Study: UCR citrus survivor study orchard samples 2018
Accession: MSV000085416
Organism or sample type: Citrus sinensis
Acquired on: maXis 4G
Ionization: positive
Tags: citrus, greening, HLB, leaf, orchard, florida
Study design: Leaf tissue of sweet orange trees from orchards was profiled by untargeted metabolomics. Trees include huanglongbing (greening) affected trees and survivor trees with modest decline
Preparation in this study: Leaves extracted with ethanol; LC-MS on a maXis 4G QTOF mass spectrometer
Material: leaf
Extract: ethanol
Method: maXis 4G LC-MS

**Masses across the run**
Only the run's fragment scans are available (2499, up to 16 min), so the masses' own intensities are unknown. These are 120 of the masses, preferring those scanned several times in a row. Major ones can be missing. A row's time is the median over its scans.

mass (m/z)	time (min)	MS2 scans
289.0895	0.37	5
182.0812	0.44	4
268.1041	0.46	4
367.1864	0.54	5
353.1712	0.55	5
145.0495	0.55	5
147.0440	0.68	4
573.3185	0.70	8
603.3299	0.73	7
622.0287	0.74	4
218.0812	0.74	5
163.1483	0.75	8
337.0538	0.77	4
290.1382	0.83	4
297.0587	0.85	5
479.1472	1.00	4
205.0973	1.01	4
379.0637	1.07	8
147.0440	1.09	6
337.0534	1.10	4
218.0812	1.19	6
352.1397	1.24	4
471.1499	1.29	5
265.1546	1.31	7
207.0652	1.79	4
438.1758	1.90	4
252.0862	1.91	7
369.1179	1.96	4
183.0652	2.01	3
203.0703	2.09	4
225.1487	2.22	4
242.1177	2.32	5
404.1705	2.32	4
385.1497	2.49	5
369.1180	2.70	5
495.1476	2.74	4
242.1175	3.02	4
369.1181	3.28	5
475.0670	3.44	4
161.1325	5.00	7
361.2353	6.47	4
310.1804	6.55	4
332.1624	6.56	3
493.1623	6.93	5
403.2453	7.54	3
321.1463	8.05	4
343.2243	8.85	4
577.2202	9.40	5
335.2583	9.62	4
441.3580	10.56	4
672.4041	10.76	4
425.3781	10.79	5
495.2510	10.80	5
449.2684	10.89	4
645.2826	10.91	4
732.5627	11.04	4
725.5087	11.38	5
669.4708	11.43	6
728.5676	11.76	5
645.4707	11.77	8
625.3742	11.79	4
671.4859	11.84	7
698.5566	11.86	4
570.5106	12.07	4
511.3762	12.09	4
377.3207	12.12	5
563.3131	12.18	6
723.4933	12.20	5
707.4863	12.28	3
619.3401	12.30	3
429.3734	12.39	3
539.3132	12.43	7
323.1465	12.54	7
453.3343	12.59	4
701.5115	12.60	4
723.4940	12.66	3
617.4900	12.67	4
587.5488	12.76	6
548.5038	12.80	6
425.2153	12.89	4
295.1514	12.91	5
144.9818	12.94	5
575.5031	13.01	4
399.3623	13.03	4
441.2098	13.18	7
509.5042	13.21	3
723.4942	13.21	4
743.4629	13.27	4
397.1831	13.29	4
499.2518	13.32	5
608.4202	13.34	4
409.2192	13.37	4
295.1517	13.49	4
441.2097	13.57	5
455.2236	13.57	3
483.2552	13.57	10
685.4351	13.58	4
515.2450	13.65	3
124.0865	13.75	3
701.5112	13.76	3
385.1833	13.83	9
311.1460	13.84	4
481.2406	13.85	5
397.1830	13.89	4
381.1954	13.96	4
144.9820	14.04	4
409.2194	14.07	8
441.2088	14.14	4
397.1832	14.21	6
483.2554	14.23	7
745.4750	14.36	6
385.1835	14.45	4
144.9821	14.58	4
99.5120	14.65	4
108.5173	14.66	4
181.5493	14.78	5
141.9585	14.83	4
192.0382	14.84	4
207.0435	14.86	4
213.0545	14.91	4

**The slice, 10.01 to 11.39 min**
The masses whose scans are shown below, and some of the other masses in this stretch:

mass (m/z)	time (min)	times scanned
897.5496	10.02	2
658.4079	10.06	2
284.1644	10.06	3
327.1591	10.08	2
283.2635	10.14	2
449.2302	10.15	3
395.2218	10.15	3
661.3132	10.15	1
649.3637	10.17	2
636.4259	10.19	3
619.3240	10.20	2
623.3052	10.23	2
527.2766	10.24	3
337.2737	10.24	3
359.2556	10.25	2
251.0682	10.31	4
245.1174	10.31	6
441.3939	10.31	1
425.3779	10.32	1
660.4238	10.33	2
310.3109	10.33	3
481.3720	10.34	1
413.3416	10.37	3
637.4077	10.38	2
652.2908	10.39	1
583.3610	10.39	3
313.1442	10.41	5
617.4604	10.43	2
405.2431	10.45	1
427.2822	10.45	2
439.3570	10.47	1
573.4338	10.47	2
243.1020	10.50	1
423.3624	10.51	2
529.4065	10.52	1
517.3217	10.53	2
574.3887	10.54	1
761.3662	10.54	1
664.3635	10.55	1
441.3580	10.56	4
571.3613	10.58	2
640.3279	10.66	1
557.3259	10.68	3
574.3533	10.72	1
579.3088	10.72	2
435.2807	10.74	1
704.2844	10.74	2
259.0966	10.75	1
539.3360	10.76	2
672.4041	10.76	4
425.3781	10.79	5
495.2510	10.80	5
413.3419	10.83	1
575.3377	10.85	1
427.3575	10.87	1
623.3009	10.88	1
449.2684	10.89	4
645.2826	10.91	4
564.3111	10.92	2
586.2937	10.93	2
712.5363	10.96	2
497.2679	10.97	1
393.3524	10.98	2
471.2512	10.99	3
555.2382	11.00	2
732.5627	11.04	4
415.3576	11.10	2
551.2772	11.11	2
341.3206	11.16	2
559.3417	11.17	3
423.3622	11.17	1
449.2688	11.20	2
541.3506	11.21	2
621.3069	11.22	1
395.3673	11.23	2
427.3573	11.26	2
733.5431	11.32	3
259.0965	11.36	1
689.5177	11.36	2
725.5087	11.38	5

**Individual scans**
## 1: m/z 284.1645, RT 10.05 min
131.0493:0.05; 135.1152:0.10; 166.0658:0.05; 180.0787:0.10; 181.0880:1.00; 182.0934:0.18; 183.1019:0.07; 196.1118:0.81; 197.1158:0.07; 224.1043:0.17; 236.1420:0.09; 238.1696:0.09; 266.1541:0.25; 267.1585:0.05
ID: C18H22NO2+; most likely C18H21NO2 as [M+H]+. No structure assigned. A better scan would help confirm this.
Fragment ions: m/z 131.0493 C9H7O+ (loss of C9H15NO) | m/z 166.0658 C12H8N+ (loss of C6H14O2) | m/z 181.0880 C13H11N+• | m/z 196.1118 C14H14N+ (loss of C4H8O2) | m/z 236.1420 C17H18N+ (loss of CH4O2) | m/z 266.1541 C18H20NO+ (loss of H2O)

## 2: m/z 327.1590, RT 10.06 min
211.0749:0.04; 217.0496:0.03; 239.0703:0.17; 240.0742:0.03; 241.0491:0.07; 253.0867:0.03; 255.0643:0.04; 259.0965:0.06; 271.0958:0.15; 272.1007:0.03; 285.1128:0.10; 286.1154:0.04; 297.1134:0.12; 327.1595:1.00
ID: C20H23O4+; most likely C20H22O4 as [M+H]+. No structure assigned.
Chance of each structure for C20H22O4 [M+H]+: Dentatin, C=CC(C)(C)c1c2c(c(OC)c3ccc(=O)oc13)C=CC(C)(C)O2 0.29 | C=CC(C)(C)c1c(OC)c2c(c3ccc(=O)oc13)OC(C)(C)C=C2 0.17 | something else 0.54
Fragment ions: m/z 211.0749 C14H11O2+ (loss of C6H12O2) | m/z 217.0496 C12H9O4+ (loss of C8H14) | m/z 239.0703 C15H11O3+ (loss of C5H12O) | m/z 241.0491 C14H9O4+ (loss of C6H14) | m/z 255.0643 C15H11O4+ (loss of C5H12) | m/z 259.0965 C15H15O4+ (loss of C5H8) | m/z 271.0958 C16H15O4+ (loss of C4H8) | m/z 327.1595 C20H23O4+ precursor

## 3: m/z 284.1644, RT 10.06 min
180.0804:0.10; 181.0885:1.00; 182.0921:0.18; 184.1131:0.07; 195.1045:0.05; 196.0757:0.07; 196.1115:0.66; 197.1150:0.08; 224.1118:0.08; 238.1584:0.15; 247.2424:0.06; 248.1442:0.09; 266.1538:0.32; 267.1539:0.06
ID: C18H22NO2+; most likely C18H21NO2 as [M+H]+. No structure assigned.
Fragment ions: m/z 180.0804 C13H10N+ (loss of C5H12O2) | m/z 181.0885 C13H11N+• | m/z 196.0757 C13H10NO+ (loss of C5H12O) | m/z 196.1115 C14H14N+ (loss of C4H8O2) | m/z 238.1584 C17H20N+ (loss of CH2O2) | m/z 266.1538 C18H20NO+ (loss of H2O)

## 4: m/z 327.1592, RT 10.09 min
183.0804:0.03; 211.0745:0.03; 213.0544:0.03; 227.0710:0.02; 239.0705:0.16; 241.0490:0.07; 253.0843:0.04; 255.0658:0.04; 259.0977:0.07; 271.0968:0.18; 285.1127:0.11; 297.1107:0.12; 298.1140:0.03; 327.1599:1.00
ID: C20H23O4+; most likely C20H22O4 as [M+H]+. No structure assigned.
Chance of each structure for C20H22O4 [M+H]+: Dentatin, C=CC(C)(C)c1c2c(c(OC)c3ccc(=O)oc13)C=CC(C)(C)O2 0.29 | C=CC(C)(C)c1c(OC)c2c(c3ccc(=O)oc13)OC(C)(C)C=C2 0.17 | something else 0.54
Fragment ions: m/z 183.0804 C13H11O+ (loss of C7H12O3) | m/z 211.0745 C14H11O2+ (loss of C6H12O2) | m/z 213.0544 C13H9O3+ (loss of C7H14O) | m/z 239.0705 C15H11O3+ (loss of C5H12O) | m/z 241.0490 C14H9O4+ (loss of C6H14) | m/z 271.0968 C16H15O4+ (loss of C4H8) | m/z 285.1127 C17H17O4+ (loss of C3H6) | m/z 297.1107 C18H17O4+ (loss of C2H6) | m/z 327.1599 C20H23O4+ precursor

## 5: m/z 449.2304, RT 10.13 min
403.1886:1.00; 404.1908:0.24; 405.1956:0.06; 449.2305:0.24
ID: C26H34NaO5+; most likely C26H34O5 as [M+Na]+. No structure assigned.
Fragment ions: m/z 403.1886 C24H28NaO4+ (loss of C2H6O) | m/z 449.2305 C26H34NaO5+ precursor

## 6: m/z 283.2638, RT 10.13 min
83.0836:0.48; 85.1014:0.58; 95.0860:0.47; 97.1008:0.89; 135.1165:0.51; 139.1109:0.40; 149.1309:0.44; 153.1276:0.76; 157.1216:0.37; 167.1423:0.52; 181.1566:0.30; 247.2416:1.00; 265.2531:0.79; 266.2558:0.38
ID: The ion is C18H35O2+.
Fragment ions: m/z 85.1014 C6H13+ (loss of C12H22O2) | m/z 95.0860 C7H11+ (loss of C11H24O2) | m/z 97.1008 C7H13+ (loss of C11H22O2) | m/z 135.1165 C10H15+ | m/z 139.1109 C9H15O+ (loss of C9H20O) | m/z 153.1276 C10H17O+ (loss of C8H18O) | m/z 157.1216 C9H17O2+ (loss of C9H18) | m/z 167.1423 C11H19O+ (loss of C7H16O) | m/z 247.2416 C18H31+ (loss of 2 H2O) | m/z 265.2531 C18H33O+ (loss of H2O)

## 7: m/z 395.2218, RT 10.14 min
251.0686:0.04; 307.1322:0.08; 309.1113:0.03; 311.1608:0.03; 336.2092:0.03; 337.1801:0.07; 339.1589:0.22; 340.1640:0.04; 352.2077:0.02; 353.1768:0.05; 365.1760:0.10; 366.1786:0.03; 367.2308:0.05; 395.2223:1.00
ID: Tentative composition C25H31O4+. A better scan would help confirm this.
Fragment ions: m/z 307.1322 C20H19O3+ (loss of C5H12O) | m/z 309.1113 C19H17O4+ (loss of C6H14) | m/z 337.1801 C22H25O3+ (loss of C3H6O) | m/z 339.1589 C21H23O4+ (loss of C4H8) | m/z 395.2223 C25H31O4+ precursor

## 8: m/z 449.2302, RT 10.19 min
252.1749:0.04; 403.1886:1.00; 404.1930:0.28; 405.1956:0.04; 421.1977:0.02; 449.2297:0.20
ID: C26H34NaO5+; most likely C26H34O5 as [M+Na]+. No structure assigned.
Fragment ions: m/z 403.1886 C24H28NaO4+ (loss of C2H6O) | m/z 449.2297 C26H34NaO5+ precursor

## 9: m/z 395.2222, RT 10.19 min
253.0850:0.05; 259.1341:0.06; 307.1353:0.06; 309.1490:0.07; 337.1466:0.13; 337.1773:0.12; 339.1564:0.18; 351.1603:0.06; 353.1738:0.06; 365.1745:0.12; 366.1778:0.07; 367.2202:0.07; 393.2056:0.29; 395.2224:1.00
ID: Tentative composition C25H31O4+. A better scan would help confirm this.

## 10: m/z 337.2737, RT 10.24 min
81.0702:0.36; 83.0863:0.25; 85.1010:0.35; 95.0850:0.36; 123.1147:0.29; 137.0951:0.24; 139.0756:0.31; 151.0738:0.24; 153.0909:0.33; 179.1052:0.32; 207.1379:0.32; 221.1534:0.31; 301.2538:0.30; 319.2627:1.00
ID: C21H37O3+; most likely C21H36O3 as [M+H]+. No structure assigned.
Fragment ions: m/z 81.0702 C6H9+ | m/z 83.0863 C6H11+ | m/z 85.1010 C6H13+ | m/z 95.0850 C7H11+ | m/z 137.0951 C9H13O+ | m/z 139.0756 C8H11O2+ (loss of C13H26O) | m/z 153.0909 C9H13O2+ (loss of C12H24O) | m/z 207.1379 C13H19O2+ (loss of C8H18O) | m/z 221.1534 C14H21O2+ (loss of C7H16O) | m/z 319.2627 C21H35O2+ (loss of H2O)

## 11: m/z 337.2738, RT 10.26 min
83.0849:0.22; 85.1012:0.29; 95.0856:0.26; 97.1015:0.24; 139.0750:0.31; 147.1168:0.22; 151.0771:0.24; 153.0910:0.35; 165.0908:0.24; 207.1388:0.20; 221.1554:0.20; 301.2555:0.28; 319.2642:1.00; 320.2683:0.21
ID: C21H37O3+; most likely C21H36O3 as [M+H]+. No structure assigned.
Fragment ions: m/z 83.0849 C6H11+ | m/z 85.1012 C6H13+ | m/z 95.0856 C7H11+ | m/z 97.1015 C7H13+ | m/z 139.0750 C8H11O2+ (loss of C13H26O) | m/z 147.1168 C11H15+ (loss of C10H22O3) | m/z 153.0910 C9H13O2+ (loss of C12H24O) | m/z 165.0908 C10H13O2+ (loss of C11H24O)

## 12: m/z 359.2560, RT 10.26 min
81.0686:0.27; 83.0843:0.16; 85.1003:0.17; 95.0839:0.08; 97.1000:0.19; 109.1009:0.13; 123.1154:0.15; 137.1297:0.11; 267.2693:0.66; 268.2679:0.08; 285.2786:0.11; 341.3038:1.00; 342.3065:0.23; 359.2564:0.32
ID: Appears at about the same time as scan 10, and the two masses fit one molecule, C21H36O3, as [M+H]+ there and [M+Na]+ here. The ion is then C21H36NaO3+.

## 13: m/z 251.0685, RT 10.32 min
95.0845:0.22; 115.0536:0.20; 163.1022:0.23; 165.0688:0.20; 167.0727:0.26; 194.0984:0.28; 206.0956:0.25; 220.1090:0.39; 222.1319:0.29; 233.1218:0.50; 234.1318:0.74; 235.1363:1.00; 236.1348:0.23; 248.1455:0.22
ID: Losses from the precursor: C3H2O3 to 165.0688. Fragments with one fitting formula: 115.0536 C9H7+.

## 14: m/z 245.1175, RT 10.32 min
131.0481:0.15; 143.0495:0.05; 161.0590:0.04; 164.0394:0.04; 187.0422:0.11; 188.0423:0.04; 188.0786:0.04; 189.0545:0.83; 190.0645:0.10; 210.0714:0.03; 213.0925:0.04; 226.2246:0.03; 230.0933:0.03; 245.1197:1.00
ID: Losses from the precursor: C4H8 to 189.0545. Formula candidates: C15H17O3+ 0.57. Under C15H17O3+: assigned product ions: 189.0545 C11H9O3+, 161.0590 C10H9O2+, 143.0495 C10H7O+, 131.0481 C9H7O+. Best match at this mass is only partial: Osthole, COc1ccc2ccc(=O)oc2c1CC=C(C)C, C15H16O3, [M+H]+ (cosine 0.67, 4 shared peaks).

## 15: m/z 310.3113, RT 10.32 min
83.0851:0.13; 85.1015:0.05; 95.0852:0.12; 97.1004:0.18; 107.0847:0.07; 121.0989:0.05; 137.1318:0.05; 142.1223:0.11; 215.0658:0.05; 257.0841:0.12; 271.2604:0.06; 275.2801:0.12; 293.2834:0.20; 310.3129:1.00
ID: Losses from the precursor: NH3 to 293.2834. Formula candidates: C20H40NO+ 0.61. Top candidate: [M+H]+ of C20H39NO. Under C20H40NO+: fragments: 293.2834 C20H37O+, 142.1223 C8H16NO+, 137.1318 C10H17+, 107.0847 C8H11+, 97.1004 C7H13+, 95.0852 C7H11+, 85.1015 C6H13+, 83.0851 C6H11+.

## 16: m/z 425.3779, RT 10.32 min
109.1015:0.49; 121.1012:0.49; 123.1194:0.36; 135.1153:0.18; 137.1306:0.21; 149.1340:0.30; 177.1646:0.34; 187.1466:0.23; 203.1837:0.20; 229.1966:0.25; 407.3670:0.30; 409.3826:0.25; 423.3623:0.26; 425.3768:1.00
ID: The ion is C30H49O+.

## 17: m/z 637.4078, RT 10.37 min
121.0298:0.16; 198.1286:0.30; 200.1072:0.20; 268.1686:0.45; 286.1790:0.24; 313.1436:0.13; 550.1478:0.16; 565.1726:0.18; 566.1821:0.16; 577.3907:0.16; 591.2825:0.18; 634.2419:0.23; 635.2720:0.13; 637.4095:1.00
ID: Tentative composition C37H58NaO7+. A better scan would help confirm this.

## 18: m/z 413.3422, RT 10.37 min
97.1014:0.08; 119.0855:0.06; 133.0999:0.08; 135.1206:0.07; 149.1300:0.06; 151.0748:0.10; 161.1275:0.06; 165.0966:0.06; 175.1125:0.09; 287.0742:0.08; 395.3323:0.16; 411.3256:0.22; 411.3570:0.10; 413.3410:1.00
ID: Tentative composition C28H45O2+.

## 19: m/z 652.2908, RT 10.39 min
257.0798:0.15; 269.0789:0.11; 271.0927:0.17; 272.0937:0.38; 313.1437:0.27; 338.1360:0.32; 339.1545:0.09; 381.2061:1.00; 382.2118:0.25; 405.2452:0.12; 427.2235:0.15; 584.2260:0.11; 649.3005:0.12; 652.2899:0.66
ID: Losses from the precursor: C5H8 to 584.2260.

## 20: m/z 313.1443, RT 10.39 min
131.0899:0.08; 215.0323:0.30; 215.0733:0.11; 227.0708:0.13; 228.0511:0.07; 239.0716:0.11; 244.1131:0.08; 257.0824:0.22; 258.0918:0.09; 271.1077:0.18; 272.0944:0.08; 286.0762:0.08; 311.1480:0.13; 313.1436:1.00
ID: The ion is C19H21O4+. A better scan would help confirm this.

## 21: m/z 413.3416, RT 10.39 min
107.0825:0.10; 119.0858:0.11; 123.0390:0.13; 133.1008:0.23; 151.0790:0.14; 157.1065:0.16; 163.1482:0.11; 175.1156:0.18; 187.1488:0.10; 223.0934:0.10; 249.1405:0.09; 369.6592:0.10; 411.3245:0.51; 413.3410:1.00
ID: C28H45O2+; most likely C28H44O2 as [M+H]+. No structure assigned.

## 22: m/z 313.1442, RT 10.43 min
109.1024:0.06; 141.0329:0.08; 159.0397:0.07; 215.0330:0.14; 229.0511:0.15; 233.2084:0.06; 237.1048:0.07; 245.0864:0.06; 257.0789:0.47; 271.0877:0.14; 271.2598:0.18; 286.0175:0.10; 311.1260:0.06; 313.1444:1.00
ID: The ion is C19H21O4+. A better scan would help confirm this.

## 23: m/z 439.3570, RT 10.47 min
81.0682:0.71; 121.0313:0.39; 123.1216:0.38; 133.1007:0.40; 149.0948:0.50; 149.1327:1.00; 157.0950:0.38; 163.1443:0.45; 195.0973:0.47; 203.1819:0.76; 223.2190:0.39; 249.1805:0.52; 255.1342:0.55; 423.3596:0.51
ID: Fragments with one fitting formula: 163.1443 C7H19N2O2+, 149.1327 C11H17+, 133.1007 C10H13+.

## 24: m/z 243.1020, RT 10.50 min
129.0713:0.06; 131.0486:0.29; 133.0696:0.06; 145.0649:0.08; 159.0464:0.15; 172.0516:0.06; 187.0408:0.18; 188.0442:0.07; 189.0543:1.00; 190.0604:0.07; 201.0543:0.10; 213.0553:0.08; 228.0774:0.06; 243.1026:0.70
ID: The ion is C15H15O3+. Likely class: Coumarins and derivatives.
Fragment ions: m/z 131.0486 C9H7O+ (loss of C6H8O2) | m/z 145.0649 C10H9O+ (loss of C5H6O2) | m/z 189.0543 C11H9O3+ (loss of C4H6) | m/z 201.0543 C12H9O3+ (loss of C3H6) | m/z 243.1026 C15H15O3+ precursor

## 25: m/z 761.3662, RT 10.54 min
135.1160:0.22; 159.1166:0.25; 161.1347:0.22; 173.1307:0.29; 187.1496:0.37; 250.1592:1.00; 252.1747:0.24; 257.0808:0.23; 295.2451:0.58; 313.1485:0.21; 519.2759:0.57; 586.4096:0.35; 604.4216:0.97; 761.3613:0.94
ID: Fragments with one fitting formula: 159.1166 C12H15+.

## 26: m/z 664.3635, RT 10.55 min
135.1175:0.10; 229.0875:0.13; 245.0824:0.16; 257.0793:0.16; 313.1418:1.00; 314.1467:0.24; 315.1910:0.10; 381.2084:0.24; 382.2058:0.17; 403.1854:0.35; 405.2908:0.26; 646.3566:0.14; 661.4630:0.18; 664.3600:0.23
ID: Unknown.

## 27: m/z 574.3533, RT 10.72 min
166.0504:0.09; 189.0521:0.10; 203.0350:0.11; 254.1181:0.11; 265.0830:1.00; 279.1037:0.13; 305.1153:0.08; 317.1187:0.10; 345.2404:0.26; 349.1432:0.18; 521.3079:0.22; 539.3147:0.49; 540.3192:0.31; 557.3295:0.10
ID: Losses from the precursor: H2O + NH3 to 539.3147.

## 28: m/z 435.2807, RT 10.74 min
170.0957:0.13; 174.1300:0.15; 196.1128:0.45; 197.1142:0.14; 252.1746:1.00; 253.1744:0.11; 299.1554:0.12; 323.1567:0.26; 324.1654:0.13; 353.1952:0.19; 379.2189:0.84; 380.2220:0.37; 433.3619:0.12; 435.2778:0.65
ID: Tentative composition C31H35N2+. A better scan would help confirm this.

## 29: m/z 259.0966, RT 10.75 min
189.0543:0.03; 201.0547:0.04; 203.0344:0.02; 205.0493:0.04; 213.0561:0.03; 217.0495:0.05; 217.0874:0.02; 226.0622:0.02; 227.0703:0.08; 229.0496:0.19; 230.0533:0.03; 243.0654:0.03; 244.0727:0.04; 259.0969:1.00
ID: The ion is C15H15O4+. Likely class: Coumarins and derivatives.
Fragment ions: m/z 189.0543 C11H9O3+ (loss of C4H6O) | m/z 201.0547 C12H9O3+ (loss of C3H6O) | m/z 203.0344 C11H7O4+ (loss of C4H8) | m/z 205.0493 C11H9O4+ (loss of C4H6) | m/z 217.0495 C12H9O4+ (loss of C3H6) | m/z 227.0703 C14H11O3+ (loss of CH4O) | m/z 229.0496 C13H9O4+ (loss of C2H6) | m/z 243.0654 C14H11O4+ (loss of CH4) | m/z 244.0727 C14H12O4+• | m/z 259.0969 C15H15O4+ precursor

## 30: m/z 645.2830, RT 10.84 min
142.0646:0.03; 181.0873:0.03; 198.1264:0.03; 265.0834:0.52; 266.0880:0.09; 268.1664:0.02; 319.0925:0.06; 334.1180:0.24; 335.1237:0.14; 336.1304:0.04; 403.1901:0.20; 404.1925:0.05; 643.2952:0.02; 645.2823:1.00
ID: C39H42NaO7+; most likely C39H42O7 as [M+Na]+. No structure assigned. Likely class: Coumarins and derivatives.
Fragment ions: m/z 265.0834 C15H14NaO3+ | m/z 319.0925 C18H16NaO4+ | m/z 334.1180 C19H19NaO4+• | m/z 335.1237 C19H20NaO4+ | m/z 403.1901 C26H27O4+ | m/z 645.2823 C39H42NaO7+ precursor

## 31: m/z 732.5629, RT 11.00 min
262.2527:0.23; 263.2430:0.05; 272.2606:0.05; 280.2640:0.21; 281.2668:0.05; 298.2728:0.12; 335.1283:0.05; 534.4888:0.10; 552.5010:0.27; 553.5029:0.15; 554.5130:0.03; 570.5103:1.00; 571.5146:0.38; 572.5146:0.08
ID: C40H78NO10+; most likely C40H77NO10 as [M+H]+. No structure assigned. Likely class: Sphingolipids.
Fragment ions: m/z 262.2527 C18H32N+ | m/z 280.2640 C18H34NO+ | m/z 298.2728 C18H36NO2+ | m/z 534.4888 C34H64NO3+ (loss of C6H14O7) | m/z 570.5103 C34H68NO5+ (loss of C6H10O5)

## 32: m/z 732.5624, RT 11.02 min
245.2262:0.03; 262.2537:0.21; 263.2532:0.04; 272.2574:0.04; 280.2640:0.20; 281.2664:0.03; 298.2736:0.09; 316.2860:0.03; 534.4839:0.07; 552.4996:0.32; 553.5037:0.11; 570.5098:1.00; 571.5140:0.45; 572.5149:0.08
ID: C40H78NO10+; most likely C40H77NO10 as [M+H]+. No structure assigned. Likely class: Sphingolipids.
Fragment ions: m/z 272.2574 C16H34NO2+ | m/z 280.2640 C18H34NO+ | m/z 298.2736 C18H36NO2+ | m/z 552.4996 C34H66NO4+ (loss of C6H12O6) | m/z 570.5098 C34H68NO5+ (loss of C6H10O5)

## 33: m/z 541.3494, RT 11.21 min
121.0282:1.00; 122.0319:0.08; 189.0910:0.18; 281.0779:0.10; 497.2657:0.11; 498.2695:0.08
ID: Formula candidates: C31H50NaO6+ 0.09.

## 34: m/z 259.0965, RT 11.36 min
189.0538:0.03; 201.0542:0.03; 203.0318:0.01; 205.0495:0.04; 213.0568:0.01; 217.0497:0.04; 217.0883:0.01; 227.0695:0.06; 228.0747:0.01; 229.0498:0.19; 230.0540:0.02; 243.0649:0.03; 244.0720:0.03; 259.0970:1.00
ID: The ion is C15H15O4+. Likely class: Coumarins and derivatives.
Fragment ions: m/z 189.0538 C11H9O3+ (loss of C4H6O) | m/z 201.0542 C12H9O3+ (loss of C3H6O) | m/z 205.0495 C11H9O4+ (loss of C4H6) | m/z 217.0497 C12H9O4+ (loss of C3H6) | m/z 227.0695 C14H11O3+ (loss of CH4O) | m/z 229.0498 C13H9O4+ (loss of C2H6) | m/z 243.0649 C14H11O4+ (loss of CH4) | m/z 244.0720 C14H12O4+• | m/z 259.0970 C15H15O4+ precursor

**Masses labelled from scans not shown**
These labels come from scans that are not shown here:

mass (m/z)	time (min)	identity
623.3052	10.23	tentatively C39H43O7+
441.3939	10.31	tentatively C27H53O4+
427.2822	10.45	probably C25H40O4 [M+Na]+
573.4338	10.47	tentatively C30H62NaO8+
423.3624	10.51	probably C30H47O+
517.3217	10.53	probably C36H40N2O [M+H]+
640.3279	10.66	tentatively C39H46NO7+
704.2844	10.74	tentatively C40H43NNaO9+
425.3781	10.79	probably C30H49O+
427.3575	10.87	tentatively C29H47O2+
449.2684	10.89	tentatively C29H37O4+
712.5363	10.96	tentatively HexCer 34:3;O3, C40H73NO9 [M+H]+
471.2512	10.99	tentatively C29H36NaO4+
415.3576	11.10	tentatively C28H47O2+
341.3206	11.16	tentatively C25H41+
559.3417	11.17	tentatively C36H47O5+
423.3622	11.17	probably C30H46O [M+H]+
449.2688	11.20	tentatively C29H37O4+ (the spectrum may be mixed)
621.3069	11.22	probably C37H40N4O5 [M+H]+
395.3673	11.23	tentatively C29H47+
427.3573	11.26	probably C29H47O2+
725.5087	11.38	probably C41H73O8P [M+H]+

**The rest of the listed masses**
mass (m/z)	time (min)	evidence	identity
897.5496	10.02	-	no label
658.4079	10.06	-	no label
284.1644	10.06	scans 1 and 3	probably C18H21NO2 [M+H]+
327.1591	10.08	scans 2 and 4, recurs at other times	probably C20H22O4 [M+H]+ (perhaps background, or a peak's tail)
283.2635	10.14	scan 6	C18H35O2+
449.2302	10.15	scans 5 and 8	probably C26H34O5 [M+Na]+
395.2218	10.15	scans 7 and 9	tentatively C25H31O4+
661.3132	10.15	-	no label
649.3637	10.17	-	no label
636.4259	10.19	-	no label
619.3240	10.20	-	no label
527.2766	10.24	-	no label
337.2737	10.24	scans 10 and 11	probably C21H36O3 [M+H]+
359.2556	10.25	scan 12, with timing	probably [M+Na]+ of the molecule that gives 337.2737 (C21H36O3)
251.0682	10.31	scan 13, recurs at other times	no label (perhaps background, or a peak's tail)
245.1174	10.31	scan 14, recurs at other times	no label (perhaps background, or a peak's tail)
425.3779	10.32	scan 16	probably C30H49O+
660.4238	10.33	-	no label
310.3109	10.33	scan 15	no label
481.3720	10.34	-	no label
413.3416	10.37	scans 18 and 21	probably C28H44O2 [M+H]+
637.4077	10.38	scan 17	tentatively C37H58NaO7+
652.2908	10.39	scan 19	no label
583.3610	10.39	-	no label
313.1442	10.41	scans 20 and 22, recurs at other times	probably C19H21O4+ (perhaps background, or a peak's tail)
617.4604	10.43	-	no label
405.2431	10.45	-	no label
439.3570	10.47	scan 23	no label
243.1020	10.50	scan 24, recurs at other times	C15H15O3+ (perhaps background, or a peak's tail)
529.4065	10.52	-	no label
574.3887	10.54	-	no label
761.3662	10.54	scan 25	no label
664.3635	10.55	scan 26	no label
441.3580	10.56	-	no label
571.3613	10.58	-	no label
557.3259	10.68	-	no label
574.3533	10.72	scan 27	no label
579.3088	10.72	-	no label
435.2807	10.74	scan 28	tentatively C31H35N2+
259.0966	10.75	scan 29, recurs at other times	C15H15O4+ (perhaps background, or a peak's tail)
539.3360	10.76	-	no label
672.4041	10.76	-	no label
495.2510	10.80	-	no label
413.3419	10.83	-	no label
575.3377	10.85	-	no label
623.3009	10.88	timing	probably [M+H]+ of the molecule that gives 645.2826 (C39H42O7)
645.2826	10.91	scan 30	probably C39H42O7 [M+Na]+
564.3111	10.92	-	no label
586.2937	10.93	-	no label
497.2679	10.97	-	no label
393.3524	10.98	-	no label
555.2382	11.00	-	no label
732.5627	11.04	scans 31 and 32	probably C40H77NO10 [M+H]+
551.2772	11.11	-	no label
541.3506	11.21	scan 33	no label
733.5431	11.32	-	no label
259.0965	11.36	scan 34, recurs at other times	C15H15O4+ (perhaps background, or a peak's tail)
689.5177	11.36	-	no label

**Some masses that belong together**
- At 10.24 min, 2 masses probably come from one molecule, C21H36O3: 337.2737 [M+H]+ and 359.2556 [M+Na]+.
- At 10.91 min, 2 masses probably come from one molecule, C39H42O7: 645.2826 [M+Na]+ and 623.3009 [M+H]+.